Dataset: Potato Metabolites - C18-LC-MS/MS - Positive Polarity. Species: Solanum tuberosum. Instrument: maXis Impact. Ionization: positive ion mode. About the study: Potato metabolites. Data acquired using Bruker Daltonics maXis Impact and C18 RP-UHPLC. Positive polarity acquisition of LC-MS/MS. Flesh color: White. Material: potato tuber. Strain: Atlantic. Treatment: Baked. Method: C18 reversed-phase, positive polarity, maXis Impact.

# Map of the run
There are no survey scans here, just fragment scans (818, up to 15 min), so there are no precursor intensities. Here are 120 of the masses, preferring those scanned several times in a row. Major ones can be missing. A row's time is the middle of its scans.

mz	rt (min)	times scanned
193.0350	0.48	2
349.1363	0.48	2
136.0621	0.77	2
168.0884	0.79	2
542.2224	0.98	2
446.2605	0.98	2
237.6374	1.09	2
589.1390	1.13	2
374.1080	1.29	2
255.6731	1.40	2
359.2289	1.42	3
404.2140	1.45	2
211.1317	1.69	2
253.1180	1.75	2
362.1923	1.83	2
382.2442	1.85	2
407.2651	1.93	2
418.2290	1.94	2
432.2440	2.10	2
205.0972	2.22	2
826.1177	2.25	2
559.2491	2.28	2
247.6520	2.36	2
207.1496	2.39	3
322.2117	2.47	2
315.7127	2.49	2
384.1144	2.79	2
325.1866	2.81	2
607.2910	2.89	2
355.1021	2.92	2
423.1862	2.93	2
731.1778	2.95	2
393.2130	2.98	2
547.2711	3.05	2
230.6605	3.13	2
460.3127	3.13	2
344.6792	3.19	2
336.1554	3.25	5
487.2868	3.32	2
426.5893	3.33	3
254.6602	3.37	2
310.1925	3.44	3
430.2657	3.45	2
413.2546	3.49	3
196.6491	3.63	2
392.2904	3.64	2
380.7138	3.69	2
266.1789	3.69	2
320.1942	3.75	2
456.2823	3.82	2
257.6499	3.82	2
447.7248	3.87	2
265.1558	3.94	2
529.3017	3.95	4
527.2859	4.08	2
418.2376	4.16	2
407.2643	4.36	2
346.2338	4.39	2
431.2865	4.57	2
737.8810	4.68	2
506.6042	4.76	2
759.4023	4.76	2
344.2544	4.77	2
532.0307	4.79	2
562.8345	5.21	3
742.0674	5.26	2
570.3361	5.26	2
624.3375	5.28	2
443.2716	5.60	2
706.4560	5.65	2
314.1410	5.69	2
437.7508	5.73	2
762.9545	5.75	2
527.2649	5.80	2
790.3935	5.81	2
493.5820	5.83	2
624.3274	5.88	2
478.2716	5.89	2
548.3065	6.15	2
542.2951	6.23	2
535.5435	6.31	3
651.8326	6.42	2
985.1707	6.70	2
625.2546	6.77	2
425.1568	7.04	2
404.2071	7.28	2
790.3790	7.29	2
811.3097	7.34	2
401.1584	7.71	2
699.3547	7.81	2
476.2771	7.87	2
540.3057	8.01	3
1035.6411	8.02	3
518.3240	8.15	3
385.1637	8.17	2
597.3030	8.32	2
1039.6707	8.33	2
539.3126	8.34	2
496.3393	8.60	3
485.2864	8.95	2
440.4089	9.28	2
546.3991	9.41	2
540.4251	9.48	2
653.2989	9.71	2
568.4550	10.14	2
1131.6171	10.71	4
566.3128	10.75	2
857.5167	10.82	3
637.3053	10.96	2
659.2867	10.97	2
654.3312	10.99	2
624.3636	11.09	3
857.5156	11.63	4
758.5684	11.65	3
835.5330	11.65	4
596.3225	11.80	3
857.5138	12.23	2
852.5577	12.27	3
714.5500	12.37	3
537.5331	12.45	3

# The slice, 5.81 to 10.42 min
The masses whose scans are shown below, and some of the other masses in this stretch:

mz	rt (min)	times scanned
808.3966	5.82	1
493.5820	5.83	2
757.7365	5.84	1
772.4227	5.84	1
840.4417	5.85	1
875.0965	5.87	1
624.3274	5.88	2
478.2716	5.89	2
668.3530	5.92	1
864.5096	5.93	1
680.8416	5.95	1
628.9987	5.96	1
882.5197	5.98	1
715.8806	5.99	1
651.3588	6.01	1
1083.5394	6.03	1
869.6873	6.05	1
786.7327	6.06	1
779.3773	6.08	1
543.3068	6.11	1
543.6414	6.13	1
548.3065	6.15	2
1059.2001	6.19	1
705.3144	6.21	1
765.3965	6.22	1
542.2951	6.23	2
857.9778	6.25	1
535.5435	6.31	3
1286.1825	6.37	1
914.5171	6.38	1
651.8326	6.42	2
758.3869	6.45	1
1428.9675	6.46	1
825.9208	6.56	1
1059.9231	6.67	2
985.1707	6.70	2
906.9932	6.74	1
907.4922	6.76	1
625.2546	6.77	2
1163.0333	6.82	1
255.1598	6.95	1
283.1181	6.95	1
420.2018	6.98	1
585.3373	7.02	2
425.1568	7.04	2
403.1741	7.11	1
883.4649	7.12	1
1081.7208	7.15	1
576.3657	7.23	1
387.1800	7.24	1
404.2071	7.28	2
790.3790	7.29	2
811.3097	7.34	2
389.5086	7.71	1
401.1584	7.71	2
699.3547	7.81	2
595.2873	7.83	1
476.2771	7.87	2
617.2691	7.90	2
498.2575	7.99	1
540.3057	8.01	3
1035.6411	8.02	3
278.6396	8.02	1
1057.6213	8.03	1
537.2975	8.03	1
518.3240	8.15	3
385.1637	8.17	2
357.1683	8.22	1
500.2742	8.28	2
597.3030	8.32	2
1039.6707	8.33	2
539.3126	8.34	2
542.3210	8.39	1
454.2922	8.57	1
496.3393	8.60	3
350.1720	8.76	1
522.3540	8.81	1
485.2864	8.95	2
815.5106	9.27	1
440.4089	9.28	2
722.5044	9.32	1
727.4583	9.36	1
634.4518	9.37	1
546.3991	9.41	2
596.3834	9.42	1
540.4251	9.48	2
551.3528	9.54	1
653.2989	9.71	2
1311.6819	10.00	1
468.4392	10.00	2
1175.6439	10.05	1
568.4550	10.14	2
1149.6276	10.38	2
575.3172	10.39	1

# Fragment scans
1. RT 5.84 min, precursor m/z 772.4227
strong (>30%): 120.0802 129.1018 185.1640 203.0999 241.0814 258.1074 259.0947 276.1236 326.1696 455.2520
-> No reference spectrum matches. Formula: undetermined.

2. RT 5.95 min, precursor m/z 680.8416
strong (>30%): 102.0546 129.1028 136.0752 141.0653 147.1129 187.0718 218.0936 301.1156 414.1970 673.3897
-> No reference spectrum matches. Formula: undetermined. Low-mass fragments fit 141.0653 C6H9N2O2+, 102.0546 C4H8NO2+.

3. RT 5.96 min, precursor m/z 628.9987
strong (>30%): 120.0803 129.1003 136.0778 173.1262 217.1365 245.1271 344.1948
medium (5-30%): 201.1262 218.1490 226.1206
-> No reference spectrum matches. Formula: undetermined.

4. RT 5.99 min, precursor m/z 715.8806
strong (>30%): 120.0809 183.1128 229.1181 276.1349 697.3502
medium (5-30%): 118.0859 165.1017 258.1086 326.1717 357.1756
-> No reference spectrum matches. Formula: undetermined. Low-mass fragments fit 118.0859 C5H12NO2+.

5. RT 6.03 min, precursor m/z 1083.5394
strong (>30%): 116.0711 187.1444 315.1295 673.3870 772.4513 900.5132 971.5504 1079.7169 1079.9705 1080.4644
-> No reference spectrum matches. Formula: undetermined. Low-mass fragments fit 116.0711 C5H10NO2+.

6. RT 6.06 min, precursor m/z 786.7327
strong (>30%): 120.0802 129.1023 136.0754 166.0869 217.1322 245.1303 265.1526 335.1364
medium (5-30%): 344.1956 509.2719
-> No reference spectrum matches. Formula: undetermined.

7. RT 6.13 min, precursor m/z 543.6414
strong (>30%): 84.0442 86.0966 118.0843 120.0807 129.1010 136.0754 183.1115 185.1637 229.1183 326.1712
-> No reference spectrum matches. Formula: undetermined. Low-mass fragments fit 86.0966 C5H12N+, 84.0442 C4H6NO+.

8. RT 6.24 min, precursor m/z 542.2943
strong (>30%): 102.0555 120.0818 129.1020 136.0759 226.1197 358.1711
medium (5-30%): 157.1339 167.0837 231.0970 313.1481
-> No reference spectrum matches. Formula: undetermined. Low-mass fragments fit 102.0555 C4H8NO2+.

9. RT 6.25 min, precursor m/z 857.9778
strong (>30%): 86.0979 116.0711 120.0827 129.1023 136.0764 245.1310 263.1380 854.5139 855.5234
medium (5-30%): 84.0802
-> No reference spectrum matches. Formula: undetermined. Low-mass fragments fit 136.0764 C8H10NO+, 116.0711 C5H10NO2+, 84.0802 C5H10N+.

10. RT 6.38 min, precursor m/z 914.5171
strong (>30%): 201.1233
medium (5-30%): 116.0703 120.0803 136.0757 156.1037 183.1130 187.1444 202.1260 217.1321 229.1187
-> Best ion formula, uncertain: C53H68N7O7+.
Peaks:
- m/z 116.0703 C5H10NO2+
- m/z 136.0757 C8H10NO+
- m/z 183.1130 C9H15N2O2+
- m/z 187.1444 C9H19N2O2+
- m/z 201.1233 C9H17N2O3+

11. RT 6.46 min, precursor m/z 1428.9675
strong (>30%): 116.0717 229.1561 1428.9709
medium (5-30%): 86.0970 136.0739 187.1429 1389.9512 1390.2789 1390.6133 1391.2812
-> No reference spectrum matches. Formula: undetermined. Low-mass fragments fit 116.0717 C5H10NO2+, 86.0970 C5H12N+.

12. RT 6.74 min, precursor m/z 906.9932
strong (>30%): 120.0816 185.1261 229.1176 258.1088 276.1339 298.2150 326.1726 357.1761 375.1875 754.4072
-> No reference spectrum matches. Formula: undetermined.

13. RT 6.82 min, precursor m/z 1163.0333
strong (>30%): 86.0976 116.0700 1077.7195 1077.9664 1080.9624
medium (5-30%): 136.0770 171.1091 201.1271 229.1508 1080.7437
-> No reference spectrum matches. Formula: undetermined. Low-mass fragments fit 116.0700 C5H10NO2+.

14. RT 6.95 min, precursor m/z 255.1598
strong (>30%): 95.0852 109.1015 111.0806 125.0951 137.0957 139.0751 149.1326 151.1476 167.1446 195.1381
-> C14H23O4+; most likely C14H22O4 as [M+H]+. No structure assigned.
Peaks:
- m/z 95.0852 C7H11+
- m/z 109.1015 C8H13+
- m/z 111.0806 C7H11O+
- m/z 125.0951 C8H13O+
- m/z 137.0957 C9H13O+
- m/z 139.0751 C8H11O2+
- m/z 149.1326 C11H17+
- m/z 151.1476 C11H19+
- m/z 195.1381 C12H19O2+

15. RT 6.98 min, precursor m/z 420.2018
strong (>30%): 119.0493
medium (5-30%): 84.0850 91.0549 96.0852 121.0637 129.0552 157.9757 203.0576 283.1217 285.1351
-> Best ion formula, uncertain: C22H30NO7+.
Peaks:
- m/z 91.0549 C7H7+
- m/z 119.0493 C8H7O+
- m/z 121.0637 C8H9O+
- m/z 129.0552 C6H9O3+
- m/z 203.0576 C11H9NO3+•
- m/z 283.1217 C17H17NO3+•

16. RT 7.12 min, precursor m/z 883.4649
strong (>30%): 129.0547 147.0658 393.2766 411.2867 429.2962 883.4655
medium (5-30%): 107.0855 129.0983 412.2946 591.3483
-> Best ion formula, uncertain: C45H71O17+. Likely class: Steroids and steroid derivatives.
Peaks:
- m/z 107.0855 C8H11+
- m/z 129.0547 C6H9O3+
- m/z 147.0658 C6H11O4+
- m/z 393.2766 C27H37O2+
- m/z 411.2867 C27H39O3+
- m/z 412.2946 C27H40O3+•
- m/z 591.3483 C33H51O9+
- m/z 883.4655 C45H71O17+ precursor

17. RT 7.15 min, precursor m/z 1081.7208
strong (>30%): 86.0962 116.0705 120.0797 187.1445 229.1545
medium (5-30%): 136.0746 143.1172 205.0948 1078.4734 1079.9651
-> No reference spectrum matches. Formula: undetermined. Low-mass fragments fit 116.0705 C5H10NO2+, 86.0962 C5H12N+.

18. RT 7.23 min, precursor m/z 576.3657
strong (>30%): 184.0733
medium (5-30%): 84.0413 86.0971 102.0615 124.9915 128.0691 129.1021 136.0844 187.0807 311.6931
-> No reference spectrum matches. Formula: undetermined. Low-mass fragments fit 86.0971 C5H12N+.

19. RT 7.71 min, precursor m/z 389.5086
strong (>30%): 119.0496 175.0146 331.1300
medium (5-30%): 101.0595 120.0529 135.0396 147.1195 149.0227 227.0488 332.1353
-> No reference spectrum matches. Formula: undetermined.

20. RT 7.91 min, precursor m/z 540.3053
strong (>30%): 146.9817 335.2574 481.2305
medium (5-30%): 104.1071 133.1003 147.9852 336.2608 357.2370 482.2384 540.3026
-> C26H48NNaO7P+; most likely C26H48NO7P as [M+Na]+. No structure assigned. Likely class: Glycerophospholipids.
Peaks:
- m/z 104.1071 C5H14NO+
- m/z 133.1003 C10H13+
- m/z 146.9817 C2H5NaO4P+
- m/z 481.2305 C23H39NaO7P+
- m/z 482.2384 C23H40NaO7P+•
- m/z 540.3026 C26H48NNaO7P+ precursor

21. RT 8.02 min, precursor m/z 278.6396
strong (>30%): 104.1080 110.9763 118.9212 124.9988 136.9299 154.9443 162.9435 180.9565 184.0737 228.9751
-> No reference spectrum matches. Formula: undetermined.

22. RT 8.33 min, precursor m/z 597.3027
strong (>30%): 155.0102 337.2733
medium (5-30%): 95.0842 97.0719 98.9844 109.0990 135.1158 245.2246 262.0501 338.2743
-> A weak lead: LPI 18:2, C27H49O12P, [M+H]+.
Peaks:
- m/z 95.0842 C7H11+
- m/z 98.9844 H4O4P+
- m/z 135.1158 C10H15+
- m/z 155.0102 C3H8O5P+
- m/z 245.2246 C18H29+
- m/z 337.2733 C21H37O3+

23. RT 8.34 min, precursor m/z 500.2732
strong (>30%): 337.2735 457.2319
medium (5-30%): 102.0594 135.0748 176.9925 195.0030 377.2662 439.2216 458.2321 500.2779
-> The ion is C23H44NNaO7P+. Likely class: Glycerophospholipids.
Peaks:
- m/z 176.9925 C3H7NaO5P+
- m/z 195.0030 C3H9NaO6P+
- m/z 377.2662 C21H38NaO4+
- m/z 439.2216 C21H37NaO6P+
- m/z 457.2319 C21H39NaO7P+
- m/z 500.2779 C23H44NNaO7P+ precursor

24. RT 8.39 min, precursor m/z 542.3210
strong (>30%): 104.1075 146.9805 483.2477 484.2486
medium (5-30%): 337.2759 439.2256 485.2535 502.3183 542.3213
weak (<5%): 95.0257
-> C26H50NNaO7P+; most likely C26H50NO7P as [M+Na]+. No structure assigned. Likely class: Glycerophospholipids.
Peaks:
- m/z 104.1075 C5H14NO+
- m/z 146.9805 C2H5NaO4P+
- m/z 483.2477 C23H41NaO7P+
- m/z 542.3213 C26H50NNaO7P+ precursor

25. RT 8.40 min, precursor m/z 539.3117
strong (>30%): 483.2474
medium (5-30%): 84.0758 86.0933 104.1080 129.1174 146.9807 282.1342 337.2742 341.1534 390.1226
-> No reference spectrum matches. Formula: undetermined. Precursor loses C4H8 to 483.2474. Low-mass fragments fit 104.1080 C5H14NO+.

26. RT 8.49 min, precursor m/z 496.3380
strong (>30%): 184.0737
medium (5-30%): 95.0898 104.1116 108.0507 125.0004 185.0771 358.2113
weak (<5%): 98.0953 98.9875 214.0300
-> The ion is C24H51NO7P+. Likely class: Glycerophospholipids.
Peaks:
- m/z 98.0953 C6H12N+
- m/z 125.0004 C2H6O4P+
- m/z 184.0737 C5H15NO4P+

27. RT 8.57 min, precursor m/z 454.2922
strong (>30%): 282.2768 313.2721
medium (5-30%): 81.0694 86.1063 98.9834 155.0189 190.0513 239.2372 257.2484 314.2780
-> Fragments are those of a lysophosphatidylethanolamine. Mass fits LPE 16:0, C21H44NO7P, as [M+H]+.
Peaks:
- m/z 81.0694 C6H9+
- m/z 98.9834 H4O4P+
- m/z 239.2372 C16H31O+
- m/z 257.2484 C16H33O2+
- m/z 282.2768 C18H36NO+
- m/z 313.2721 C19H37O3+

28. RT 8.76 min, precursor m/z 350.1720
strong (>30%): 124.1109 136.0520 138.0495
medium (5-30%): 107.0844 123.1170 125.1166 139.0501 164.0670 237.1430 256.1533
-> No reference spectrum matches. Formula: undetermined. Low-mass fragments fit 123.1170 C9H15+.

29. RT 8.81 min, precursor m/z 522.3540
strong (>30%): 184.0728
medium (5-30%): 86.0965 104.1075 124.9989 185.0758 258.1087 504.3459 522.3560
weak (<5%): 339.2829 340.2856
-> Level 3: LPC 18:1 | C26H52NO7P | [M+H]+. Double-bond position and branching are not determined.
Peaks:
- m/z 86.0965 C5H12N+
- m/z 104.1075 C5H14NO+
- m/z 124.9989 C2H6O4P+
- m/z 184.0728 C5H15NO4P+
- m/z 258.1087 C8H21NO6P+
- m/z 340.2856 C20H38NO3+
- m/z 504.3459 C26H51NO6P+
- m/z 522.3560 C26H53NO7P+ precursor

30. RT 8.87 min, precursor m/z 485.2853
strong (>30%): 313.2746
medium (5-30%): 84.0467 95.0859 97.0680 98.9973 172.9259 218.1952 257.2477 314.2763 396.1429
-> Probably LPG 16:0, C22H45O9P, as [M+H]+.
Peaks:
- m/z 95.0859 C7H11+
- m/z 257.2477 C16H33O2+
- m/z 313.2746 C19H37O3+

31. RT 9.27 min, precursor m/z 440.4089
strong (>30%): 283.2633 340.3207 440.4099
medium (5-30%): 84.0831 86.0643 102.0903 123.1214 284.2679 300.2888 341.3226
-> C27H54NO3+; most likely C27H53NO3 as [M+H]+. No structure assigned.
Ranked candidates for C27H53NO3 [M+H]+:
- CCCCCCCCCCCCCCCC(=O)OCCN1C(C)(C)CC(O)CC1(C)C (in silico), p=0.20
- not listed, p=0.80
Peaks:
- m/z 102.0903 C5H12NO+
- m/z 283.2633 C18H35O2+
- m/z 300.2888 C18H38NO2+
- m/z 340.3207 C21H42NO2+
- m/z 440.4099 C27H54NO3+ precursor

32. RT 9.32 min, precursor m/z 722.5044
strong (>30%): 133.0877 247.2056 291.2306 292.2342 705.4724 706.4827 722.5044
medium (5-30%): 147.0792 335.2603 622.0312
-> Best ion formula, uncertain: C37H72NO12+.
Peaks:
- m/z 147.0792 C10H11O+
- m/z 247.2056 C17H27O+
- m/z 291.2306 C19H31O2+
- m/z 705.4724 C37H69O12+
- m/z 722.5044 C37H72NO12+ precursor

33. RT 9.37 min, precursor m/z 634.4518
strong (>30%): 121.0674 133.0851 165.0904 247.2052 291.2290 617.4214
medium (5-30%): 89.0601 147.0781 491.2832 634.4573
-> [M+NH4]+ of C33H60O10; best candidate, uncertain: Nonoxynol-9, CCCCCCCCCc1ccc(OCCOCCOCCOCCOCCOCCOCCOCCOCCO)cc1. Likely class: Phenol ethers.
Ranked candidates for C33H60O10 [M+NH4]+:
- Nonoxynol-9, CCCCCCCCCc1ccc(OCCOCCOCCOCCOCCOCCOCCOCCOCCO)cc1, p=0.51
- CCC(C)CCC(CC)c1ccc(OCCOCCOCCOCCOCCOCCOCCOCCOCCO)cc1, p=0.07
- CCC(C)CC(C)(CC)c1ccc(OCCOCCOCCOCCOCCOCCOCCOCCOCCO)cc1, p=0.06
- CCCCCCC(C)(C)c1ccc(OCCOCCOCCOCCOCCOCCOCCOCCOCCO)cc1, p=0.05
- not listed, p=0.31
Peaks:
- m/z 89.0601 C4H9O2+
- m/z 133.0851 C6H13O3+
- m/z 165.0904 C10H13O2+
- m/z 247.2052 C17H27O+
- m/z 491.2832 C24H43O10+
- m/z 617.4214 C33H61O10+
- m/z 634.4573 C33H64NO10+ precursor

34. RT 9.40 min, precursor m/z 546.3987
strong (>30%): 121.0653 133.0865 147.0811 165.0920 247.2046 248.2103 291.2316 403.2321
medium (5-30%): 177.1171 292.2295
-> C29H56NO8+; most likely C29H52O8 as [M+NH4]+. No structure assigned. Likely class: Phenol ethers.
Ranked candidates for C29H52O8 [M+NH4]+:
- CCCCCCCCCc1ccc(OCCOCCOCCOCCOCCOCCOCCO)cc1, p=0.43
- CC(C)CCCCCCc1ccc(OCCOCCOCCOCCOCCOCCOCCO)cc1, p=0.04
- CCCCCCCCCc1ccccc1OCCOCCOCCOCCOCCOCCOCCO, p=0.04
- not listed, p=0.49
Peaks:
- m/z 121.0653 C8H9O+
- m/z 147.0811 C10H11O+
- m/z 165.0920 C10H13O2+
- m/z 247.2046 C17H27O+
- m/z 291.2316 C19H31O2+
- m/z 403.2321 C20H35O8+

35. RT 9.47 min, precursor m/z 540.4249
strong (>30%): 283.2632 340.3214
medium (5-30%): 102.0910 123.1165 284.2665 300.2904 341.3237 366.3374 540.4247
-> C31H58NO6+; most likely C31H57NO6 as [M+H]+. No structure assigned. Likely class: Fatty Acyls.
Ranked candidates for C31H57NO6 [M+H]+:
- CCCCCCCCCCCCCCCC(=O)OCCN1C(C)(C)CC(OC(=O)CCC(=O)O)CC1(C)C (in silico), p=0.23
- not listed, p=0.77
Peaks:
- m/z 102.0910 C5H12NO+
- m/z 123.1165 C9H15+
- m/z 283.2632 C18H35O2+
- m/z 300.2904 C18H38NO2+
- m/z 340.3214 C21H42NO2+
- m/z 366.3374 C23H44NO2+
- m/z 540.4247 C31H58NO6+ precursor

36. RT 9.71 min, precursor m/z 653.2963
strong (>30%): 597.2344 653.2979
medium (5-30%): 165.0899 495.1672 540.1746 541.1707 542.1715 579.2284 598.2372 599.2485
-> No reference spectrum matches. Formula: undetermined. Precursor loses C4H8 to 597.2344.

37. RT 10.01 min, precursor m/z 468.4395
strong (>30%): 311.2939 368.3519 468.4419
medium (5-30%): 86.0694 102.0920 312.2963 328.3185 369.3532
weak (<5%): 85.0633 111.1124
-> [M+H]+ of C29H57NO3; a weak lead is CCCCCCCCCCCCCCCCCC(=O)OCCN1C(C)(C)CC(O)CC1(C)C or something close to it.
Peaks:
- m/z 102.0920 C5H12NO+
- m/z 311.2939 C20H39O2+
- m/z 328.3185 C20H42NO2+
- m/z 368.3519 C23H46NO2+
- m/z 468.4419 C29H58NO3+ precursor

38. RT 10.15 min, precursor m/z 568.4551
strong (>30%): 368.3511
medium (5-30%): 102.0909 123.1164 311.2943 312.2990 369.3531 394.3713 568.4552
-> C33H62NO6+; most likely C33H61NO6 as [M+H]+. No structure assigned.
Ranked candidates for C33H61NO6 [M+H]+:
- CCCCCCCCCCCCCCCCCC(=O)OCCN1C(C)(C)CC(OC(=O)CCC(=O)O)CC1(C)C (in silico), p=0.21
- not listed, p=0.79
Peaks:
- m/z 102.0909 C5H12NO+
- m/z 123.1164 C9H15+
- m/z 311.2943 C20H39O2+
- m/z 368.3511 C23H46NO2+
- m/z 568.4552 C33H62NO6+ precursor

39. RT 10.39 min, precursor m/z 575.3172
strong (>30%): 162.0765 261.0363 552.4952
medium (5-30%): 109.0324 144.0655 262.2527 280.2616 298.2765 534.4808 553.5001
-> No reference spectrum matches. Formula: undetermined. Low-mass fragments fit 144.0655 C6H10NO3+.

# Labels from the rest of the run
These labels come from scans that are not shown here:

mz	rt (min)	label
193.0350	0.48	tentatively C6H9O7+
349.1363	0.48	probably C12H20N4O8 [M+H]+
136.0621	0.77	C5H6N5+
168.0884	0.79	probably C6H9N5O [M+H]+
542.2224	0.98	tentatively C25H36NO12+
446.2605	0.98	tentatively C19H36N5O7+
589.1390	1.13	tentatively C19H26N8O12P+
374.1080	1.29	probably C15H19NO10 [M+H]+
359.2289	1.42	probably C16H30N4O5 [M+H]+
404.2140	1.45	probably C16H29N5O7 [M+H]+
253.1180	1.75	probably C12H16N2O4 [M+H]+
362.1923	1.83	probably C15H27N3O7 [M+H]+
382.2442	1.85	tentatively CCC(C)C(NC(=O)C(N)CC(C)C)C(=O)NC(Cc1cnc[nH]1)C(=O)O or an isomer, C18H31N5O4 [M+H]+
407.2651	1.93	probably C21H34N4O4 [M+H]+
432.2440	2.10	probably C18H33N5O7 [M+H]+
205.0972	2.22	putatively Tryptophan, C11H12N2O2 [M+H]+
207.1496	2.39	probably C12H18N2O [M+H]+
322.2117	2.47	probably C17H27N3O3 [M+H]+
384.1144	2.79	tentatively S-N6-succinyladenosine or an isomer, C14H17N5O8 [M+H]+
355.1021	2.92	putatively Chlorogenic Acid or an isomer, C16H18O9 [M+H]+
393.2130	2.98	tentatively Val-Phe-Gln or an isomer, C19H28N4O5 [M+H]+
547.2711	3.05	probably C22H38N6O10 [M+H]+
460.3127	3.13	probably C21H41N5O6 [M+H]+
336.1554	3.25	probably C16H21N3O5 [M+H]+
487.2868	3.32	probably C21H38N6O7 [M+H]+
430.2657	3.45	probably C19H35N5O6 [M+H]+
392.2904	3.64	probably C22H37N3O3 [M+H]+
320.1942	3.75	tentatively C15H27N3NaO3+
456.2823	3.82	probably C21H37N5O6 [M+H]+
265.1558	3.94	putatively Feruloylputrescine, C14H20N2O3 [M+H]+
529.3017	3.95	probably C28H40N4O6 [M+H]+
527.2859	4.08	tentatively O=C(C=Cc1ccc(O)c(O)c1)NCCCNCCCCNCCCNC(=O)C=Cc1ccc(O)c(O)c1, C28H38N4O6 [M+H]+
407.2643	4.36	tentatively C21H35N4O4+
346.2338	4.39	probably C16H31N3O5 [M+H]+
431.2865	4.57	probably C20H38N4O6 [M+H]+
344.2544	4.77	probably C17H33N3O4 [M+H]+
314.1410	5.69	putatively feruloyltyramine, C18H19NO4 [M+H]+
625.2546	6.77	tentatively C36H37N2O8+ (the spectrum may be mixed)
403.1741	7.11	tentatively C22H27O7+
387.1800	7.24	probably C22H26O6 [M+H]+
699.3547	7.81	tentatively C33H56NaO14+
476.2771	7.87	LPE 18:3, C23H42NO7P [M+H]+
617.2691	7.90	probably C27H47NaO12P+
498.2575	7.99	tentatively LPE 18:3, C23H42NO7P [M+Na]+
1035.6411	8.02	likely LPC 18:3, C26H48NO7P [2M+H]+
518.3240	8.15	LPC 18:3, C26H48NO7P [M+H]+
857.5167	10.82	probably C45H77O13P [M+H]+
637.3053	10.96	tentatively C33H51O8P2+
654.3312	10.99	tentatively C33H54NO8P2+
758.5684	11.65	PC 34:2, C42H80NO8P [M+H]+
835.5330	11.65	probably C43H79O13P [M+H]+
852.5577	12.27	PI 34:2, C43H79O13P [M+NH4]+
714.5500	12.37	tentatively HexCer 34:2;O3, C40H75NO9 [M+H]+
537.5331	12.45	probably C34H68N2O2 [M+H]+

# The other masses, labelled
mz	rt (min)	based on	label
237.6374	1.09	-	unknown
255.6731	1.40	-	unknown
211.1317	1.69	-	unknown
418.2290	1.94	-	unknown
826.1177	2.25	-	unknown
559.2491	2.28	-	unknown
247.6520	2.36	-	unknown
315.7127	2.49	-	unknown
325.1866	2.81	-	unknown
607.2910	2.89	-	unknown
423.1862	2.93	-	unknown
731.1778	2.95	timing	probably [2M+Na]+ of the molecule that gives 355.1021 (putatively Chlorogenic Acid or an isomer)
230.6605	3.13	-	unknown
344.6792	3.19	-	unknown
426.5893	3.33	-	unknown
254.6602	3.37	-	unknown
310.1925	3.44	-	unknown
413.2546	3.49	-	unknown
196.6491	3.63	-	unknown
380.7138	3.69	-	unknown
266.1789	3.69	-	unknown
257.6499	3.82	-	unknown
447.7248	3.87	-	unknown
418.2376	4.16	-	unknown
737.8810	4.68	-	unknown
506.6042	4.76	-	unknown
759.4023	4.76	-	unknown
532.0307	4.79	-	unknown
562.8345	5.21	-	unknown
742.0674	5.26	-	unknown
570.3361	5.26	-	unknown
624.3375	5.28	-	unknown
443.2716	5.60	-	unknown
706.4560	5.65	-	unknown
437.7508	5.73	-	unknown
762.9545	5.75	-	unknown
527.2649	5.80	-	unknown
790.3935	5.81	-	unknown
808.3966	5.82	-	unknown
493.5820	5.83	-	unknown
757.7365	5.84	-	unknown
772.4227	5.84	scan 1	unknown
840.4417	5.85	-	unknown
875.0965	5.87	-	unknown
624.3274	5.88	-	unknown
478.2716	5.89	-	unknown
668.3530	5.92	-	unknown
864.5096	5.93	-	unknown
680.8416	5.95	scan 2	unknown
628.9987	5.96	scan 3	unknown
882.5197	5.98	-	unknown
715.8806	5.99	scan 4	unknown
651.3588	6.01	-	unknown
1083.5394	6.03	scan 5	unknown
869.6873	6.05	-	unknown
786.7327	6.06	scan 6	unknown
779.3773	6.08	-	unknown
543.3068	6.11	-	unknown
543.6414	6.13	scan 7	unknown
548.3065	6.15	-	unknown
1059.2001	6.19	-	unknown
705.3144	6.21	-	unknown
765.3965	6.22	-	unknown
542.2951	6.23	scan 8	unknown
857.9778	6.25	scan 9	unknown
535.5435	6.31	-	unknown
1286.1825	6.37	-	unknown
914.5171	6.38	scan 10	tentatively C53H68N7O7+
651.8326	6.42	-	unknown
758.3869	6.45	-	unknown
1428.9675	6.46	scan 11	unknown
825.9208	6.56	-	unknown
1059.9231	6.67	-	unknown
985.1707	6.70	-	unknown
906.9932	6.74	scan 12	unknown
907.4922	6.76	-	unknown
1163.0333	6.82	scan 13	unknown
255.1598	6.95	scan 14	probably C14H22O4 [M+H]+
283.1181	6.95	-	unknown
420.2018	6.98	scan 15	tentatively C22H30NO7+
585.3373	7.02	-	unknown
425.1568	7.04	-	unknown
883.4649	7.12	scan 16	tentatively C45H71O17+
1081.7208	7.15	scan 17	unknown
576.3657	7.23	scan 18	unknown
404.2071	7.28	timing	probably [M+NH4]+ of the molecule that gives 387.1800 (C22H26O6)
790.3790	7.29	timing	probably [2M+NH4]+ of the molecule that gives 387.1800 (C22H26O6)
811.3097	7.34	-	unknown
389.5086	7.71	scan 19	unknown
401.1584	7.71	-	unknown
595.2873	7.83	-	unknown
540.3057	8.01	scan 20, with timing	probably [M+Na]+ of the molecule that gives 1035.6411 (likely LPC 18:3)
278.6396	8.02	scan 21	unknown
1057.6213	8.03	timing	probably [2M+Na]+ of the molecule that gives 1035.6411 (likely LPC 18:3)
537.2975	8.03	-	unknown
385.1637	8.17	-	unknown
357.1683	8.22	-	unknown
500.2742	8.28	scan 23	C23H44NNaO7P+
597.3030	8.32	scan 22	tentatively LPI 18:2, C27H49O12P [M+H]+
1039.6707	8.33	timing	probably [2M+H]+ of the molecule that gives 542.3210 (C26H50NO7P)
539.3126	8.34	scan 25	unknown
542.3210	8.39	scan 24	probably C26H50NO7P [M+Na]+
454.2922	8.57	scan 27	LPE 16:0, C21H44NO7P [M+H]+
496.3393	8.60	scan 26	C24H51NO7P+
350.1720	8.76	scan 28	unknown
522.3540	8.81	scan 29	LPC 18:1, C26H52NO7P [M+H]+
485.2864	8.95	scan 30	likely LPG 16:0, C22H45O9P [M+H]+
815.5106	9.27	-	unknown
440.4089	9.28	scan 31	probably C27H53NO3 [M+H]+
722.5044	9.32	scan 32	tentatively C37H72NO12+
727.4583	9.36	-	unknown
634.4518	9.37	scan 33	tentatively Nonoxynol-9, C33H60O10 [M+NH4]+, usually a lab contaminant
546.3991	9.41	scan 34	probably C29H52O8 [M+NH4]+
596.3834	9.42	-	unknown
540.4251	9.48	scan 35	probably C31H57NO6 [M+H]+
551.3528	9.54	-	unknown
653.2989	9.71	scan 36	unknown
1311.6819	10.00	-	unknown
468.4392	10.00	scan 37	tentatively CCCCCCCCCCCCCCCCCC(=O)OCCN1C(C)(C)CC(O)CC1(C)C or an isomer, C29H57NO3 [M+H]+, usually a lab contaminant
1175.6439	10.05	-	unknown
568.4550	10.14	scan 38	probably C33H61NO6 [M+H]+
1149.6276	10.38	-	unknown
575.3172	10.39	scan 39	unknown
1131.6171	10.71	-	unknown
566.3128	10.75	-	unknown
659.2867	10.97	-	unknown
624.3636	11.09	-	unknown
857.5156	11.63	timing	probably [M+Na]+ of the molecule that gives 835.5330 (C43H79O13P)
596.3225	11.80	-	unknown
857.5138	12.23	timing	probably [M+Na]+ of the molecule that gives 852.5577 (PI 34:2)

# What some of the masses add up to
- At 2.92 min, 2 masses probably come from one molecule, putatively Chlorogenic Acid or an isomer (C16H18O9): 355.1021 [M+H]+ and 731.1778 [2M+Na]+.
- At 7.24 min, 3 masses probably come from one molecule, C22H26O6: 387.1800 [M+H]+, 404.2071 [M+NH4]+ and 790.3790 [2M+NH4]+.
- At 8.02 min, 3 masses probably come from one molecule, likely LPC 18:3 (C26H48NO7P): 1035.6411 [2M+H]+, 540.3057 [M+Na]+ and 1057.6213 [2M+Na]+.
- At 8.39 min, 2 masses probably come from one molecule, C26H50NO7P: 542.3210 [M+Na]+ and 1039.6707 [2M+H]+.
- At 11.65 min, 2 masses probably come from one molecule, C43H79O13P: 835.5330 [M+H]+ and 857.5156 [M+Na]+.
- At 12.27 min, 2 masses probably come from one molecule, PI 34:2 (C43H79O13P): 852.5577 [M+NH4]+ and 857.5138 [M+Na]+.